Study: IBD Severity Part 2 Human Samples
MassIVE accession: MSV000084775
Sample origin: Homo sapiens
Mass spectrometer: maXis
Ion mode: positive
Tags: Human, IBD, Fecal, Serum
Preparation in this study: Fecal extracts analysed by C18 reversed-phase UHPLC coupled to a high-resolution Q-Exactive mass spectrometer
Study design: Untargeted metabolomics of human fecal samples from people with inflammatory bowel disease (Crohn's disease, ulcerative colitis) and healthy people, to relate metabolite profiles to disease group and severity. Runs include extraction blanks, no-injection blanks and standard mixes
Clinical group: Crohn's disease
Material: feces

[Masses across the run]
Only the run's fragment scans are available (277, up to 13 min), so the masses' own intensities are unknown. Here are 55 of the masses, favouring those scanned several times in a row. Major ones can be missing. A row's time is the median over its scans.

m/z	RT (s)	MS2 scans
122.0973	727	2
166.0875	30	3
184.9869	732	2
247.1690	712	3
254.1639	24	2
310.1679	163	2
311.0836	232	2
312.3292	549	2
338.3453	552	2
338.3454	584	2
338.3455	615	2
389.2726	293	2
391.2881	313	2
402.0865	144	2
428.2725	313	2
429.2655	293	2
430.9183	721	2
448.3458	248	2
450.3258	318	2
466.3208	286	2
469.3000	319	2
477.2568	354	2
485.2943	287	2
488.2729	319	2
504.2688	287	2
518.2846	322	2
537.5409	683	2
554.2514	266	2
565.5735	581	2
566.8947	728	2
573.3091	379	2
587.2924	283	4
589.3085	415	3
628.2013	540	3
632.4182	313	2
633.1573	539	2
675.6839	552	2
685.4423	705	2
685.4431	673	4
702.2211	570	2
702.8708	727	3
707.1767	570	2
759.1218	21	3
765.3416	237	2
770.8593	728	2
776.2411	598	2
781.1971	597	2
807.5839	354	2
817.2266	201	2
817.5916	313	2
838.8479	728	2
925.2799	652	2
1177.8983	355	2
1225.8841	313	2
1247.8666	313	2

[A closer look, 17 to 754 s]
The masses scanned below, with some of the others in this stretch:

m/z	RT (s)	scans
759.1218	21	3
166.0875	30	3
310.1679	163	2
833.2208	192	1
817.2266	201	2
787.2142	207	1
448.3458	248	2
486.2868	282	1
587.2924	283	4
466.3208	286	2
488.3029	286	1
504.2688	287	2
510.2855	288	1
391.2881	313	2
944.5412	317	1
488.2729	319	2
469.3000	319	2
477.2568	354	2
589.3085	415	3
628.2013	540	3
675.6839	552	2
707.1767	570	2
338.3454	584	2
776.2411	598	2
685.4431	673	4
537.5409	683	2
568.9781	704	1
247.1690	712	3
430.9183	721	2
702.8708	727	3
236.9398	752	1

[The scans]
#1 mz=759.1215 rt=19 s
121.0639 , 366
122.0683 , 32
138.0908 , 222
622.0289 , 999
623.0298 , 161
Low-mass fragments fit 138.0908 C8H12NO+, 121.0639 C8H9O+.

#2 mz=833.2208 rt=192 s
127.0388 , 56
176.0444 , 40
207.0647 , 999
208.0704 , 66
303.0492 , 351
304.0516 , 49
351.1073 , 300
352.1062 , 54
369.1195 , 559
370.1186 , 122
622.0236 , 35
[M+H]+ of C38H40O21; a weak lead is Quercetin 3-(6'''-sinapylglucosyl)(1->2)-galactoside, COc1cc(C=CC(=O)OCC2OC(OC3C(Oc4c(-c5ccc(O)c(O)c5)oc5cc(O)cc(O)c5c4=O)OC(CO)C(O)C3O)C(O)C(O)C2O)cc(OC)c1O or something close to it. Class: Flavonoids.
Peak formulas, by exact mass:
370.1186: C24H18O4+•
351.1073: C17H19O8+
303.0492: C15H11O7+
207.0647: C11H11O4+
127.0388: C6H7O3+
Structure candidates for C38H40O21 [M+H]+, most likely first:
Quercetin 3-(6'''-sinapylglucosyl)(1->2)-galactoside, COc1cc(C=CC(=O)OCC2OC(OC3C(Oc4c(-c5ccc(O)c(O)c5)oc5cc(O)cc(O)c5c4=O)OC(CO)C(O)C3O)C(O)C(O)C2O)cc(OC)c1O 0.22
COc1cc(C=CC(=O)OC2C(OC3C(Oc4c(-c5ccc(O)c(O)c5)oc5cc(O)cc(O)c5c4=O)OC(CO)C(O)C3O)OC(CO)C(O)C2O)cc(OC)c1O (in silico) 0.04
COc1cc(C=CC(=O)OCC2OC(Oc3c(-c4ccc(O)c(O)c4)oc4cc(O)cc(O)c4c3=O)C(OC3OC(CO)C(O)C(O)C3O)C(O)C2O)cc(OC)c1O (in silico) 0.04
not listed 0.70

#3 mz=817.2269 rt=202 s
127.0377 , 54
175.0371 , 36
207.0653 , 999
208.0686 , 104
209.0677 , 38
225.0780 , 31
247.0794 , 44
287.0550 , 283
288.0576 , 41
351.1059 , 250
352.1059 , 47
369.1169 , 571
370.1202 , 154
Likely formula C38H40O20 ([M+H]+, ion C38H41O20+).
Peak formulas, by exact mass:
369.1169: C17H21O9+
351.1059: C17H19O8+
287.0550: C15H11O6+
247.0794: C10H15O7+
207.0653: C11H11O4+
127.0377: C6H7O3+
Structure candidates for C38H40O20 [M+H]+, most likely first:
COc1cc(C=CC(=O)OC2C(OC3C(Oc4c(-c5ccc(O)cc5)oc5cc(O)cc(O)c5c4=O)OC(CO)C(O)C3O)OC(CO)C(O)C2O)cc(OC)c1O 0.24
COc1cc(C=CC(=O)OCC2OC(Oc3c(-c4ccc(O)cc4)oc4cc(OC5OC(CO)C(O)C(O)C5O)cc(O)c4c3=O)C(O)C(O)C2O)cc(OC)c1O 0.11
COc1cc(C=CC(=O)OC2C(Oc3c(-c4ccc(OC5OC(CO)C(O)C(O)C5O)cc4)oc4cc(O)cc(O)c4c3=O)OC(CO)C(O)C2O)cc(OC)c1O 0.06
COc1cc(C=CC(=O)OC2C(OC3C(CO)OC(Oc4c(-c5ccc(O)cc5)oc5cc(O)cc(O)c5c4=O)C(O)C3O)OC(CO)C(O)C2O)cc(OC)c1O 0.05
not listed 0.54

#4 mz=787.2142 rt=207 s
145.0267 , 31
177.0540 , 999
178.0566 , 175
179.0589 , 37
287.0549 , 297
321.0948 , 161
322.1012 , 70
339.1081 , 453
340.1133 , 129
Likely formula C37H38O19 ([M+H]+, ion C37H39O19+).
Peak formulas, by exact mass:
321.0948: C16H17O7+
287.0549: C15H11O6+
177.0540: C10H9O3+
Structure candidates for C37H38O19 [M+H]+, most likely first:
COc1cc(C=CC(=O)OCC2OC(OC3C(Oc4c(-c5ccc(O)cc5)oc5cc(O)cc(O)c5c4=O)OC(CO)C(O)C3O)C(O)C(O)C2O)ccc1O 0.09
COc1cc(C=CC(=O)OCC2OC(Oc3c(-c4ccc(O)cc4)oc4cc(OC5OC(CO)C(O)C(O)C5O)cc(O)c4c3=O)C(O)C(O)C2O)ccc1O 0.05
COc1cc(C=CC(=O)OC2C(Oc3cc(O)c4c(=O)c(OC5OC(CO)C(O)C(O)C5O)c(-c5ccc(O)cc5)oc4c3)OC(CO)C(O)C2O)ccc1O 0.05
Allivictoside F, COc1cc(C=CC(=O)OC2C(Oc3c(-c4ccc(O)cc4)oc4cc(OC5OC(CO)C(O)C(O)C5O)cc(O)c4c3=O)OC(CO)C(O)C2O)ccc1O 0.04
not listed 0.77

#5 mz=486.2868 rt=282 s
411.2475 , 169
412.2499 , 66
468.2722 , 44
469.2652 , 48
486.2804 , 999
Likely formula C26H41NO6 ([M+Na]+, ion C26H41NNaO6+).

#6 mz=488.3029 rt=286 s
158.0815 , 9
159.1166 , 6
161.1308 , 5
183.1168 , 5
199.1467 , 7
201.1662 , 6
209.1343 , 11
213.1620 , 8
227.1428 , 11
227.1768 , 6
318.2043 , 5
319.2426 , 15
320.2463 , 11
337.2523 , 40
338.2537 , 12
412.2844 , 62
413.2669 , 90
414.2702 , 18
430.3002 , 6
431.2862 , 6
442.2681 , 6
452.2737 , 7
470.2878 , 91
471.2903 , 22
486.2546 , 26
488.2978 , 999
[M+Na]+ of C26H43NO6; best candidate, uncertain: glycocholic acid, CC(CCC(=O)NCC(=O)O)C1CCC2C3C(O)CC4CC(O)CCC4(C)C3CC(O)C12C. Class: Steroids and steroid derivatives.
Peak formulas, by exact mass:
488.2978: precursor
413.2669: C26H37O4+
412.2844: C26H38NO3+
337.2523: C24H33O+
318.2043: C19H28NO3+
227.1428: C16H19O+
199.1467: C15H19+
183.1168: C14H15+
159.1166: C12H15+
158.0815: C7H12NO3+
Structure candidates for C26H43NO6 [M+Na]+, most likely first:
glycocholic acid, CC(CCC(=O)NCC(=O)O)C1CCC2C3C(O)CC4CC(O)CCC4(C)C3CC(O)C12C 0.63
CC(CCC(=O)NCC(=O)O)C1CCC2C3(O)CCC4CC(O)CCC4(C)C3CC(O)C12C 0.04
not listed 0.33

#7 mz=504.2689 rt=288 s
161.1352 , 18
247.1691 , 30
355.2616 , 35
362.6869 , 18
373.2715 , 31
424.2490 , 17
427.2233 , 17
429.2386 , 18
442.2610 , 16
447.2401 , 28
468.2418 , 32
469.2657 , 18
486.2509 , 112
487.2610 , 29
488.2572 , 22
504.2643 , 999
Mass differences fit H2O to 486.2509, 2 H2O to 468.2418.

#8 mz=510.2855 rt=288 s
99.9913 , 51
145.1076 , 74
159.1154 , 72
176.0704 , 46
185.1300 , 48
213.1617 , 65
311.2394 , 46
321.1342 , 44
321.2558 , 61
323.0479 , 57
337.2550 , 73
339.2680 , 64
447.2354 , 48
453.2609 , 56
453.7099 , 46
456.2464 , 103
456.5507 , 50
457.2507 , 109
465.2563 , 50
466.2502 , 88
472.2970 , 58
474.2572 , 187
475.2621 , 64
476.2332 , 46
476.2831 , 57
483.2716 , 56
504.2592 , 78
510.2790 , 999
Appears at about the same time as scan 6, and together they fit one molecule, C26H43NO6, as [M+Na]+ there and [M+2Na-H]+ here. Going by this scan only: Mass differences fit 2 H2O to 474.2572, 3 H2O to 456.2464. Low-mass fragments fit 145.1076 C5H13N4O+.

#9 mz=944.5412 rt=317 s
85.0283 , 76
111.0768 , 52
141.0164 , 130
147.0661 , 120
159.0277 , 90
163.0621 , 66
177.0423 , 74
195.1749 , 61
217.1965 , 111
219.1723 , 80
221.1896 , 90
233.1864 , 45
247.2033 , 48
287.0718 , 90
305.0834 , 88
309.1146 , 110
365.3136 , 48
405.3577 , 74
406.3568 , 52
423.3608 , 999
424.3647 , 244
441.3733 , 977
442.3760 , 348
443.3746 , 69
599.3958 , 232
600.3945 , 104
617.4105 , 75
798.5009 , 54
Low-mass fragments fit 147.0661 C7H7N4+, 85.0283 C4H5O2+.

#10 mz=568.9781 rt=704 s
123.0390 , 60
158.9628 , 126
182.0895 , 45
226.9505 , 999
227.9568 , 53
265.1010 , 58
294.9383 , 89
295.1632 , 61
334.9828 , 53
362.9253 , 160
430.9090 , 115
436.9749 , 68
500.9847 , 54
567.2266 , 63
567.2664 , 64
Likely inorganic or metal-containing ion.

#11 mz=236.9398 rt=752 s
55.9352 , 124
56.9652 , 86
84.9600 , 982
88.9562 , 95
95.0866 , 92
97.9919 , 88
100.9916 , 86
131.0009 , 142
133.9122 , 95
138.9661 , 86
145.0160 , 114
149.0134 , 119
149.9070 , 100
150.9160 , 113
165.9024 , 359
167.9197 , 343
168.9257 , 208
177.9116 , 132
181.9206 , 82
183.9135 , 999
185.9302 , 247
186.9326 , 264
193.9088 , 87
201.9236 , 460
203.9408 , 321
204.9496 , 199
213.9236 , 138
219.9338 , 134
Likely inorganic or metal-containing ion.

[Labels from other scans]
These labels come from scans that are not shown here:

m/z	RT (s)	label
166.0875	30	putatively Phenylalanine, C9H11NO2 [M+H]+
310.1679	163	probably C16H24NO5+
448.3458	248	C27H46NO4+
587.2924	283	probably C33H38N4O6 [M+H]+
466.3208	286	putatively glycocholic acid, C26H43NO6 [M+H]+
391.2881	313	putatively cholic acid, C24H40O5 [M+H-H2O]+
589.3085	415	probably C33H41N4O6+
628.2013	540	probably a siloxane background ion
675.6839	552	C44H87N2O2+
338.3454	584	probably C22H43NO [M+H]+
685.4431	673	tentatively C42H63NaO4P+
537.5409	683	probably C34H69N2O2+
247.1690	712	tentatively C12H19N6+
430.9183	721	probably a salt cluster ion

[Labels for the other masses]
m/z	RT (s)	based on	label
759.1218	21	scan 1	not assigned
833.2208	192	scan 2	tentatively Quercetin 3-(6'''-sinapylglucosyl)(1->2)-galactoside or an isomer, C38H40O21 [M+H]+
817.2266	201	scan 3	probably C38H40O20 [M+H]+
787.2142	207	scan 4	probably C37H38O19 [M+H]+
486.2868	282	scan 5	probably C26H41NO6 [M+Na]+
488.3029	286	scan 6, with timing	probably [M+Na]+ of the molecule that gives 466.3208 (putatively glycocholic acid)
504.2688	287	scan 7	not assigned
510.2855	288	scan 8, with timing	probably [M+2Na-H]+ of the molecule that gives 466.3208 (putatively glycocholic acid)
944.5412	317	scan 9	not assigned
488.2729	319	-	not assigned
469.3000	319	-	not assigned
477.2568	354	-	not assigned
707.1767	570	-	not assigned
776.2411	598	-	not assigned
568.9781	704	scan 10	probably an inorganic or metal-containing ion
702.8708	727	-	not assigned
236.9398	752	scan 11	probably an inorganic or metal-containing ion

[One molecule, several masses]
- At 286 s, 3 masses probably come from one molecule, putatively glycocholic acid (C26H43NO6): 466.3208 [M+H]+, 488.3029 [M+Na]+ and 510.2855 [M+2Na-H]+.